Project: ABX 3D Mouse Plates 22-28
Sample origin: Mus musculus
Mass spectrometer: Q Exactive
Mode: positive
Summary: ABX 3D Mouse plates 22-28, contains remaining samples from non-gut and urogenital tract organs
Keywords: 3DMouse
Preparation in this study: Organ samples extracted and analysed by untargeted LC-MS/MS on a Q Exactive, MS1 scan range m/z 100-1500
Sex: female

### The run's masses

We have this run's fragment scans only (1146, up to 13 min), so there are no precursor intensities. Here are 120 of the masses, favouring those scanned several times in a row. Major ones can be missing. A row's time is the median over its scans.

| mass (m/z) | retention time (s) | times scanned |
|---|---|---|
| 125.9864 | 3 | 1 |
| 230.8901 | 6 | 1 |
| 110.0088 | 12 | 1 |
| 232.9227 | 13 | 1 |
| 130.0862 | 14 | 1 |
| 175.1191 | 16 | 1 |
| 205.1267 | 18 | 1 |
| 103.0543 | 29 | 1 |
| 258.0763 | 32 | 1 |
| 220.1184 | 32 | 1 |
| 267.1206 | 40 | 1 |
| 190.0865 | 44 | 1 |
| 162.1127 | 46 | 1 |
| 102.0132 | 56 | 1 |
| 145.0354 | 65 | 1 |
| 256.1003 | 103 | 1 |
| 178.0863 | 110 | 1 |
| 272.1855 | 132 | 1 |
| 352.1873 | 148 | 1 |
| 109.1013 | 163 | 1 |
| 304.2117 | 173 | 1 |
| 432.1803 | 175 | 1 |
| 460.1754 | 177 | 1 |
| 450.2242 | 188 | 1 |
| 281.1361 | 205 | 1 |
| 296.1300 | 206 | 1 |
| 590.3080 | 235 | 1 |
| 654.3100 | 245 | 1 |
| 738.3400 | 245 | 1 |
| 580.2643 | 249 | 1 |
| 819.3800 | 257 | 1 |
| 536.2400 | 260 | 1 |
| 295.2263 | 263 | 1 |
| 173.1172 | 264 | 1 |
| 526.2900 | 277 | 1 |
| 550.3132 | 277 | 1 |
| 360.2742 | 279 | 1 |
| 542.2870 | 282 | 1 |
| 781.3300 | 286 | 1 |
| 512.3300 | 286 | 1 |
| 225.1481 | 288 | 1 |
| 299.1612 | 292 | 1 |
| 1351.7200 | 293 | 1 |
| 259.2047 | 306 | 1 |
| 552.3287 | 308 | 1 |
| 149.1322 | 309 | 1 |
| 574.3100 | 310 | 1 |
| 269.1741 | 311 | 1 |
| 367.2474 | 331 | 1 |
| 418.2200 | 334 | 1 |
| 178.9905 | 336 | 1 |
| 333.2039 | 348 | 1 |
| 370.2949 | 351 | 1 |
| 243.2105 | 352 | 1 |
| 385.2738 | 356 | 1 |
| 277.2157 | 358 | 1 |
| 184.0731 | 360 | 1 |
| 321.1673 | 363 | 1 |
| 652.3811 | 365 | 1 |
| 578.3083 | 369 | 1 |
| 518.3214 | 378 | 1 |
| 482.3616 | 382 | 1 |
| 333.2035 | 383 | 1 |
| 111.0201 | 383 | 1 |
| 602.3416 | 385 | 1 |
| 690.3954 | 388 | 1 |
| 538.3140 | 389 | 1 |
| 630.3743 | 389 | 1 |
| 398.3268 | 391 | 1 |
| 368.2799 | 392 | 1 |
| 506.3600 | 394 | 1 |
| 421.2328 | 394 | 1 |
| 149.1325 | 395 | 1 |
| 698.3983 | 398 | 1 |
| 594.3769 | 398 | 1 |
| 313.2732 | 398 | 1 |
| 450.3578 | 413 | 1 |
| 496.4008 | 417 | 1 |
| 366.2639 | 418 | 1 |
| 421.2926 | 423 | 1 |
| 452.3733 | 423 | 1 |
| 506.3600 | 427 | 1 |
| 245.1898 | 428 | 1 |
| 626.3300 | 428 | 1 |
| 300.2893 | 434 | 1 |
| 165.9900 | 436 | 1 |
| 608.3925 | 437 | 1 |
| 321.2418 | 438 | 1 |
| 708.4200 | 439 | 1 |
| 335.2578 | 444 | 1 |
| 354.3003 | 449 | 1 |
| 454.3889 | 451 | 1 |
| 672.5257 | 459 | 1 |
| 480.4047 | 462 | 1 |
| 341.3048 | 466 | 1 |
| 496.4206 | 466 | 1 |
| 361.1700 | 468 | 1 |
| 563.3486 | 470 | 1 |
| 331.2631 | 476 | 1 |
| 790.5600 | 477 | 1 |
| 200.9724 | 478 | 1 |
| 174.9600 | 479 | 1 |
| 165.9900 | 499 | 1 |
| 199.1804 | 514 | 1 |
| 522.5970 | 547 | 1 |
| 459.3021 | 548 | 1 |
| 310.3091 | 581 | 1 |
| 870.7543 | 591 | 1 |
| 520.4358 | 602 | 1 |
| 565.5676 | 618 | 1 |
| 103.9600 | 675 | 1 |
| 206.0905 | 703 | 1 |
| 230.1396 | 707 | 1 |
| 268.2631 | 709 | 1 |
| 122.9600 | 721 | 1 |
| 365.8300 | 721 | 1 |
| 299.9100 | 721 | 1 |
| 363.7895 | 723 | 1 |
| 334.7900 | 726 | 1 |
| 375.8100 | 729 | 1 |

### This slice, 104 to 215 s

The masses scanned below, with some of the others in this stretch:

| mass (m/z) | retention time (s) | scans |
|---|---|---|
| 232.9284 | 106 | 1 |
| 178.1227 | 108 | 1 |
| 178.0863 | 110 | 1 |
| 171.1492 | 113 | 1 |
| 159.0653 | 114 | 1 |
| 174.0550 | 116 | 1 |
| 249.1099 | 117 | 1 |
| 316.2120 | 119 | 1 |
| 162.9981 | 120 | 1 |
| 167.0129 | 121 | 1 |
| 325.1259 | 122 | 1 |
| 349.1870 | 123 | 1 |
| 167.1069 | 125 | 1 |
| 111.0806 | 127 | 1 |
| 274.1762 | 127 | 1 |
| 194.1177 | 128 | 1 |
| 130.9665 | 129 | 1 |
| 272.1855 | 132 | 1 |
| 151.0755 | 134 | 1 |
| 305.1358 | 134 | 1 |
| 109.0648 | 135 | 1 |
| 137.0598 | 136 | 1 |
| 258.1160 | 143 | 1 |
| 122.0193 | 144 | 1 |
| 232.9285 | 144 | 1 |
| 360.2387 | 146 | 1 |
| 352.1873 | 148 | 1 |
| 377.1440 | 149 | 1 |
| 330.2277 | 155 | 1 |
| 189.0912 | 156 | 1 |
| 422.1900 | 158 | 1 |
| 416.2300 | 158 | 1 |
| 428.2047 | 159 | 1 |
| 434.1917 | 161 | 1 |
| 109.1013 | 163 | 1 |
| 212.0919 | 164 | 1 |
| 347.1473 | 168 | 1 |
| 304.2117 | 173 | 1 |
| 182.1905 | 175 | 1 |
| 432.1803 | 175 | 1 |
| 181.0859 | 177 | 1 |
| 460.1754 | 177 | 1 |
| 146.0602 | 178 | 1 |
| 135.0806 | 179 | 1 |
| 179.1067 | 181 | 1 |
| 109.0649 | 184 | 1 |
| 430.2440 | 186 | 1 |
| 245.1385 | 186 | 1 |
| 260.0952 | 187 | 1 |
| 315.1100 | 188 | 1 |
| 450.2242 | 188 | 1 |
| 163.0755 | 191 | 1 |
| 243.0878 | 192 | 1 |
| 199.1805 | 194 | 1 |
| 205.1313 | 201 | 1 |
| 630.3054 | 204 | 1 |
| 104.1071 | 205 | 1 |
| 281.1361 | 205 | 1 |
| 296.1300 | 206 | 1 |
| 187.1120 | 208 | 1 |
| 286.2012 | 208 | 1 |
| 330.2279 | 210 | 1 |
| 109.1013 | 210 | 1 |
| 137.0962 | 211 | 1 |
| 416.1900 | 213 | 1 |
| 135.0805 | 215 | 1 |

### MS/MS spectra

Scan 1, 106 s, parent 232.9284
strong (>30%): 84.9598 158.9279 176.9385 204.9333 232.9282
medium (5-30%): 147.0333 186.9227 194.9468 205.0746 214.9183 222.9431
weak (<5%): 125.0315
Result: Likely inorganic or metal-containing ion. Estimated probability 0.80.

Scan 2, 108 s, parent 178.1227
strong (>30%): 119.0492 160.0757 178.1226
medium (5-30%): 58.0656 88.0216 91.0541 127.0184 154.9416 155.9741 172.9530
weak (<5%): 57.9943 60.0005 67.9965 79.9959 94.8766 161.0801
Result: Ion formula C11H16NO+; adduct and structure open. A better scan would help confirm this.

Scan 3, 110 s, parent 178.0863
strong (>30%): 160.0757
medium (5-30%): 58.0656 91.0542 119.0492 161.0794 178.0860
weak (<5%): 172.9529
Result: [M+H]+ of C10H11NO2, probably 5-Hydroxytryptophol, OCCc1c[nH]c2ccc(O)cc12. Estimated probability 0.74.
Possible structures for C10H11NO2 [M+H]+ (probability): 0.74 5-Hydroxytryptophol, OCCc1c[nH]c2ccc(O)cc12; 0.26 something else
Peaks: m/z 58.0656 C3H8N+; m/z 91.0542 C7H7+ loss of C3H5NO2; m/z 119.0492 C8H7O+ loss of C2H5NO; m/z 160.0757 C10H10NO+ loss of H2O; m/z 178.0860 precursor

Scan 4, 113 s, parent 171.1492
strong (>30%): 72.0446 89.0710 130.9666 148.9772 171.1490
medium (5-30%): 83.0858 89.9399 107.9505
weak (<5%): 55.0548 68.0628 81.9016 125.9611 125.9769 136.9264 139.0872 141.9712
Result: Tentatively 3-Cyclohexyl-1,1-dimethylurea, CN(C)C(=O)NC1CCCCC1 (C9H18N2O, [M+H]+). Estimated probability 0.59.
Possible structures for C9H18N2O [M+H]+ (probability): 0.59 3-Cyclohexyl-1,1-dimethylurea, CN(C)C(=O)NC1CCCCC1; 0.41 something else
Peaks: m/z 55.0548 C4H7+; m/z 72.0446 C3H6NO+ loss of C6H13N; m/z 83.0858 C6H11+ loss of C3H8N2O; m/z 89.0710 C3H9N2O+ loss of C6H10; m/z 171.1490 precursor

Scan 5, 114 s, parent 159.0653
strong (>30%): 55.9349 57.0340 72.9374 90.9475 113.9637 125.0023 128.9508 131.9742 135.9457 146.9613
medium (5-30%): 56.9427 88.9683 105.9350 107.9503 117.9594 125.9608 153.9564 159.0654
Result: Best ion formula, uncertain: C7H11O4+. A better scan would help confirm this. Some main peaks are unassigned, so the spectrum may be mixed.

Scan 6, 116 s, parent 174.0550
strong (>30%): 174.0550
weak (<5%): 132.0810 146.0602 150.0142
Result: Ion formula C10H8NO2+; adduct and structure open. A better scan would help confirm this.

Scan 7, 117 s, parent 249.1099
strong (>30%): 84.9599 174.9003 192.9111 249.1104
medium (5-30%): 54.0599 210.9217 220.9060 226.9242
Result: Likely inorganic or metal-containing ion. Estimated probability 0.80.

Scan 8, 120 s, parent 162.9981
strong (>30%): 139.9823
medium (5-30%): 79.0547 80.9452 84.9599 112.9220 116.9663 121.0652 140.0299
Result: Likely inorganic or metal-containing ion. Estimated probability 0.80.

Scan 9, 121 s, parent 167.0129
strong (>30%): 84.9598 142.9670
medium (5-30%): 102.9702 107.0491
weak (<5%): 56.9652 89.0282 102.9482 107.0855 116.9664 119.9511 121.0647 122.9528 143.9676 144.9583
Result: Likely inorganic or metal-containing ion. Estimated probability 0.65.

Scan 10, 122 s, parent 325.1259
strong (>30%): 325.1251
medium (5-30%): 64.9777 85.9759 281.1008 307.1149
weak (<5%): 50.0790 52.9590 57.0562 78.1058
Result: Best ion formula, uncertain: C14H22NaO7+. A better scan would help confirm this.

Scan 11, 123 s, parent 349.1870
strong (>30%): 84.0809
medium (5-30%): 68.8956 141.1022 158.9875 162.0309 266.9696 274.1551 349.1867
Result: Neutral losses: C2H5NO2 to 274.1551. Low-mass fragments fit 84.0809 C5H10N+. Candidate ion formulas, none certain: C17H25N4O4+ 0.18.

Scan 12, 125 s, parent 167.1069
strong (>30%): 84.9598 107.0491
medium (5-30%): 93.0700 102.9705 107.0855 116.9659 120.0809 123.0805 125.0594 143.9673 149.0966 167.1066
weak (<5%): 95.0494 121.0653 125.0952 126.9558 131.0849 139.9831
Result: Ion formula C10H15O2+; adduct and structure open. Some main peaks are unassigned, so the spectrum may be mixed.

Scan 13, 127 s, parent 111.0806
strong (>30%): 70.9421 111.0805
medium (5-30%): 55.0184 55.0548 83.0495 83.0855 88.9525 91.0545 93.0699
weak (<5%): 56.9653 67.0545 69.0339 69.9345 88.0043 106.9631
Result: Ion formula C7H11O+; adduct and structure open.

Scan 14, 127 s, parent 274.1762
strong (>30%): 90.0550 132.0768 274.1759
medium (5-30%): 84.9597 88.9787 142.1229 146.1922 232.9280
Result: Low-mass fragments fit 142.1229 C8H16NO+, 90.0550 C3H8NO2+. Candidate ion formulas, none certain: C12H24N3O4+ 0.28.

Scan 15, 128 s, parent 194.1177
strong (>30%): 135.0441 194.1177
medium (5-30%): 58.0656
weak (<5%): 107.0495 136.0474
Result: Tentatively (4-carboxyphenyl)methyl-trimethylazanium, C[N+](C)(C)Cc1ccc(C(=O)O)cc1 (C11H16NO2, [M]+). Estimated probability 0.58.
Possible structures for C11H16NO2 [M]+ (probability): 0.58 (4-carboxyphenyl)methyl-trimethylazanium, C[N+](C)(C)Cc1ccc(C(=O)O)cc1; 0.06 (3-carboxyphenyl)methyl-trimethylazanium, C[N+](C)(C)Cc1cccc(C(=O)O)c1; 0.36 something else
Peaks: m/z 58.0656 C3H8N+; m/z 107.0495 C7H7O+ loss of C4H9NO; m/z 135.0441 C8H7O2+ loss of C3H9N; m/z 194.1177 precursor

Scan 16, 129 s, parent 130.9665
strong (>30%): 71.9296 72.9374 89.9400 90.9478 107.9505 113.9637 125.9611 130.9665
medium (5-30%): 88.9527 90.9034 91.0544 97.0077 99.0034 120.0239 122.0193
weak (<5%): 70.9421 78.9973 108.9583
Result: Reads as iron adduct ion (FeC2H5NO2+). Estimated probability 0.97.

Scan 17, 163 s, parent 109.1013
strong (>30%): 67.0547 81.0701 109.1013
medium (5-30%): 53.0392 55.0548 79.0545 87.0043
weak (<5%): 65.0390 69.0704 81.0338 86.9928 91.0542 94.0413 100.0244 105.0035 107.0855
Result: Ion formula C8H13+; adduct and structure open. Estimated probability 1.00.
Peaks: m/z 53.0392 C4H5+ loss of C4H8; m/z 55.0548 C4H7+ loss of C4H6; m/z 67.0547 C5H7+ loss of C3H6; m/z 79.0545 C6H7+ loss of C2H6; m/z 81.0701 C6H9+ loss of C2H4; m/z 109.1013 precursor

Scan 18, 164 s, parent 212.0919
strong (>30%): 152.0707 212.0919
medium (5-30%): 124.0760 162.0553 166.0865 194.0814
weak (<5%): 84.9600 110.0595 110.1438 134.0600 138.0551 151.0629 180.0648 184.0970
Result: C10H14NO4+; most likely C10H13NO4 as [M+H]+. No structure assigned. Estimated probability 0.98.
Peaks: m/z 110.0595 C6H8NO+; m/z 124.0760 C7H10NO+ loss of C3H4O3; m/z 134.0600 C8H8NO+ loss of C2H6O3; m/z 138.0551 C7H8NO2+ loss of C3H6O2; m/z 151.0629 C8H9NO2+•; m/z 152.0707 C8H10NO2+ loss of C2H4O2; m/z 162.0553 C9H8NO2+; m/z 166.0865 C9H12NO2+ loss of CH2O2; m/z 180.0648 C9H10NO3+ loss of CH4O; m/z 184.0970 C9H14NO3+ loss of CO; m/z 194.0814 C10H12NO3+ loss of H2O; m/z 212.0919 precursor

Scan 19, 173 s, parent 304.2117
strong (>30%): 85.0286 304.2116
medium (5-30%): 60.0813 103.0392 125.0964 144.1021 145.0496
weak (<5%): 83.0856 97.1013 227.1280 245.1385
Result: CAR 8:0;O, C15H29NO5, [M+H]+; acylcarnitine by its class-specific fragments. The places of the oxygens and of any double bond are not determined.
Peaks: m/z 60.0813 C3H10N+; m/z 85.0286 C4H5O2+; m/z 97.1013 C7H13+; m/z 103.0392 C4H7O3+; m/z 125.0964 C8H13O+; m/z 144.1021 C7H14NO2+; m/z 145.0496 C6H9O4+; m/z 227.1280 C12H19O4+; m/z 304.2116 precursor

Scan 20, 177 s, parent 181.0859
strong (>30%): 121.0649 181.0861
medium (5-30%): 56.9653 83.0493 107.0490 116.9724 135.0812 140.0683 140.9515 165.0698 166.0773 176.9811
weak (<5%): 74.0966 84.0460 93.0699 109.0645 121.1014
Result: Ion formula C10H13O3+; adduct and structure open. Estimated probability 1.00.
Peaks: m/z 83.0493 C5H7O+ loss of C5H6O2; m/z 93.0699 C7H9+ loss of C3H4O3; m/z 107.0490 C7H7O+ loss of C3H6O2; m/z 109.0645 C7H9O+ loss of C3H4O2; m/z 121.0649 C8H9O+ loss of C2H4O2; m/z 135.0812 C9H11O+ loss of CH2O2; m/z 181.0861 precursor

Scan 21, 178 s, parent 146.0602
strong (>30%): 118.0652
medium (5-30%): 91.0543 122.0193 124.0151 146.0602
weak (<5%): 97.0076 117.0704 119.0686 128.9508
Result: Ion formula C9H8NO+; adduct and structure open. Estimated probability 1.00. Class: Indoles and derivatives.
Peaks: m/z 91.0543 C7H7+ loss of C2HNO; m/z 118.0652 C8H8N+ loss of CO; m/z 146.0602 precursor

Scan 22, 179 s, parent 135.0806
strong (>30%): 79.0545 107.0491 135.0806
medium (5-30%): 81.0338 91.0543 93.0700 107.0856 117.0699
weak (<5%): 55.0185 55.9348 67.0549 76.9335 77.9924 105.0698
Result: Ion formula C9H11O+; adduct and structure open. Estimated probability 1.00.
Peaks: m/z 55.0185 C3H3O+ loss of C6H8; m/z 67.0549 C5H7+ loss of C4H4O; m/z 79.0545 C6H7+ loss of C3H4O; m/z 81.0338 C5H5O+ loss of C4H6; m/z 91.0543 C7H7+ loss of C2H4O; m/z 93.0700 C7H9+ loss of C2H2O; m/z 105.0698 C8H9+ loss of CH2O; m/z 107.0491 C7H7O+ loss of C2H4; m/z 107.0856 C8H11+ loss of CO; m/z 117.0699 C9H9+ loss of H2O; m/z 135.0806 precursor

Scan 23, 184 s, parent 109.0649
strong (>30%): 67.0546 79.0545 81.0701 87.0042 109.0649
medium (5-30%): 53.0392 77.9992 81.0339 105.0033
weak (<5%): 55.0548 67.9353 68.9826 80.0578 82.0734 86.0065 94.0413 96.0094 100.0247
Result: Ion formula C7H9O+; adduct and structure open. Estimated probability 1.00.
Possible structures for C7H8O [M+H]+ (probability): 0.07 Benzyl alcohol, OCc1ccccc1; 0.04 2-propenylfuran, CC=Cc1ccco1; 0.89 something else
Peaks: m/z 53.0392 C4H5+ loss of C3H4O; m/z 55.0548 C4H7+ loss of C3H2O; m/z 67.0546 C5H7+ loss of C2H2O; m/z 79.0545 C6H7+ loss of CH2O; m/z 81.0339 C5H5O+ loss of C2H4; m/z 81.0701 C6H9+ loss of CO; m/z 109.0649 precursor

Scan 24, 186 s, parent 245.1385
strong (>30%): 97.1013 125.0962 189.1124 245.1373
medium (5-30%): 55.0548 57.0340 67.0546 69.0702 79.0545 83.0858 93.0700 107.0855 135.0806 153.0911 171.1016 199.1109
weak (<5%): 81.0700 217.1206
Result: Ion formula C12H21O5+; adduct and structure open. Estimated probability 1.00.
Peaks: m/z 55.0548 C4H7+; m/z 57.0340 C3H5O+; m/z 67.0546 C5H7+; m/z 69.0702 C5H9+; m/z 79.0545 C6H7+; m/z 81.0700 C6H9+; m/z 83.0858 C6H11+; m/z 93.0700 C7H9+; m/z 97.1013 C7H13+; m/z 107.0855 C8H11+; m/z 125.0962 C8H13O+; m/z 135.0806 C9H11O+; m/z 153.0911 C9H13O2+ loss of C3H8O3; m/z 171.1016 C9H15O3+ loss of C3H6O2; m/z 189.1124 C9H17O4+ loss of C3H4O; m/z 245.1373 precursor

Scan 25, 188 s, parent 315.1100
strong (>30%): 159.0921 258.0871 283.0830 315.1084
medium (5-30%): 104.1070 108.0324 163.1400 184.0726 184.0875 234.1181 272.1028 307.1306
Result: C15H15N4O4+; most likely C15H14N4O4 as [M+H]+. No structure assigned. Estimated probability 0.93. Class: Pteridines and derivatives.
Peaks: m/z 108.0324 C5H4N2O+•; m/z 159.0921 C10H11N2+; m/z 184.0875 C11H10N3+; m/z 258.0871 C13H12N3O3+ loss of C2H3NO; m/z 272.1028 C14H14N3O3+ loss of HNCO; m/z 283.0830 C14H11N4O3+ loss of CH4O; m/z 315.1084 precursor

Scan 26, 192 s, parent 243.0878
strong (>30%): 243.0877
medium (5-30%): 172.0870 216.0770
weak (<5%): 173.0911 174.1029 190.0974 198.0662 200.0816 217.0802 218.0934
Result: C12H10N4O2, seen as [M+H]+. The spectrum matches lumichrome, Cc1cc2nc3nc(O)nc(O)c3nc2cc1C (MSI level 2). Compound class: Organoheterocyclic compounds > Pteridines and derivatives.
Peaks: m/z 172.0870 C10H10N3+ loss of C2HNO2; m/z 198.0662 C11H8N3O+ loss of CH3NO; m/z 200.0816 C11H10N3O+ loss of HNCO; m/z 216.0770 C11H10N3O2+ loss of HCN; m/z 243.0877 precursor

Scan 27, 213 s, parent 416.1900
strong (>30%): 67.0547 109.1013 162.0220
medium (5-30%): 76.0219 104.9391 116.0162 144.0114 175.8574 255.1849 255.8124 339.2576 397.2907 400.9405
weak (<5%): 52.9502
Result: Low-mass fragments fit 109.1013 C8H13+, 67.0547 C5H7+. Candidate ion formulas, none certain: C23H30NO4S+ 0.24.

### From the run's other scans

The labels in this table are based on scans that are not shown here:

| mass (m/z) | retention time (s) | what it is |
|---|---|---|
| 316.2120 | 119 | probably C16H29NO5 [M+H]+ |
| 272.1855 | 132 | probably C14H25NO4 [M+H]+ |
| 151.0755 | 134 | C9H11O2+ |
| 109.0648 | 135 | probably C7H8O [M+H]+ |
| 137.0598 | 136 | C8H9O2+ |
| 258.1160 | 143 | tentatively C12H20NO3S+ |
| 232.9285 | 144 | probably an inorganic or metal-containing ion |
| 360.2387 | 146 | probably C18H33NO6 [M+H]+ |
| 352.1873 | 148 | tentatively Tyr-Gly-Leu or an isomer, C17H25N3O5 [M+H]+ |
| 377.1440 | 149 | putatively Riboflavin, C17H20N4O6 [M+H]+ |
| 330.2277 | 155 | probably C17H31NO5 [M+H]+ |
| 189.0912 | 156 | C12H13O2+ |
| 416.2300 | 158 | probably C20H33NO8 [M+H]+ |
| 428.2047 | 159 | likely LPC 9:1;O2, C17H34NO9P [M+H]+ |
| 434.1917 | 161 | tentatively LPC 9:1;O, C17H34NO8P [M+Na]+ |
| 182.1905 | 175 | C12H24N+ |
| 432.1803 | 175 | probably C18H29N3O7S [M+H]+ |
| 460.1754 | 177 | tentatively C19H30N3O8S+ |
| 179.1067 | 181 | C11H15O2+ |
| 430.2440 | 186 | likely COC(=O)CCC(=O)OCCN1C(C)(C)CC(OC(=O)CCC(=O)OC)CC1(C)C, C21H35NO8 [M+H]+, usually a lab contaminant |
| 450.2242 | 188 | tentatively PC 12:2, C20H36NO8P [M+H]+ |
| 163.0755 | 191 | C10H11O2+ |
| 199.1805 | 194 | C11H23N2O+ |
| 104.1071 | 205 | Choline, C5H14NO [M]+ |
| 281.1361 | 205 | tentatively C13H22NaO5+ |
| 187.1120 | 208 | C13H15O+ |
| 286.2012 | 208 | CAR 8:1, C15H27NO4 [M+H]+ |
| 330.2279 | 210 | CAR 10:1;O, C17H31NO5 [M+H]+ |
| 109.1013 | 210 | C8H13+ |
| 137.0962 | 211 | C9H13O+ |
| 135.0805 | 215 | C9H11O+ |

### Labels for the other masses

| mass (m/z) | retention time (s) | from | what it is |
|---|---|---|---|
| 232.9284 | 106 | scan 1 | probably an inorganic or metal-containing ion |
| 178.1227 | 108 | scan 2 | probably C11H16NO+ |
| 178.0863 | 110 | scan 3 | likely 5-Hydroxytryptophol, C10H11NO2 [M+H]+ |
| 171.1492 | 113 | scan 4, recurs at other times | tentatively 3-Cyclohexyl-1,1-dimethylurea, C9H18N2O [M+H]+ (perhaps background, or a peak's tail) |
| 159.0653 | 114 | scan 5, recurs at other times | tentatively C7H11O4+ (the spectrum may be mixed) (perhaps background, or a peak's tail) |
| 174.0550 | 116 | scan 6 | probably C10H8NO2+ |
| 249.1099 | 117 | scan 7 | probably an inorganic or metal-containing ion |
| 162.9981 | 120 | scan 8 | probably an inorganic or metal-containing ion |
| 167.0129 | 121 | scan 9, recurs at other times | probably an inorganic or metal-containing ion (perhaps background, or a peak's tail) |
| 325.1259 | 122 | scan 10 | tentatively C14H22NaO7+ |
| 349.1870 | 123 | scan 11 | unknown |
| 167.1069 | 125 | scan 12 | probably C10H15O2+ (the spectrum may be mixed) |
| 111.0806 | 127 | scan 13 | probably C7H11O+ |
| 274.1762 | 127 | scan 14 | unknown |
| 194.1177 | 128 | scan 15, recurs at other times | tentatively (4-carboxyphenyl)methyl-trimethylazanium, C11H16NO2 [M]+, usually a lab contaminant (perhaps background, or a peak's tail) |
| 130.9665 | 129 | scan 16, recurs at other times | probably an iron adduct ion (perhaps background, or a peak's tail) |
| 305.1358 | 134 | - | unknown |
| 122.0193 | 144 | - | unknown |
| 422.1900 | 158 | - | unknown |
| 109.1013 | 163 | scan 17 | C8H13+ |
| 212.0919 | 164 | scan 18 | probably C10H13NO4 [M+H]+ |
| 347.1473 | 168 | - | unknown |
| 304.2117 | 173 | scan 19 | CAR 8:0;O, C15H29NO5 [M+H]+ |
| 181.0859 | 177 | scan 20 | C10H13O3+ |
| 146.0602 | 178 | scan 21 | C9H8NO+ |
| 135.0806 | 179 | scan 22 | C9H11O+ |
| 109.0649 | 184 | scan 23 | C7H9O+ |
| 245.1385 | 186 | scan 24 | C12H21O5+ |
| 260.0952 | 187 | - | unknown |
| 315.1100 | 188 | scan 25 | probably C15H14N4O4 [M+H]+ |
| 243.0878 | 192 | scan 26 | putatively lumichrome, C12H10N4O2 [M+H]+ |
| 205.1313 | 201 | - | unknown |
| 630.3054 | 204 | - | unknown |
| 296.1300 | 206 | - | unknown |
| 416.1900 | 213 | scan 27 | unknown |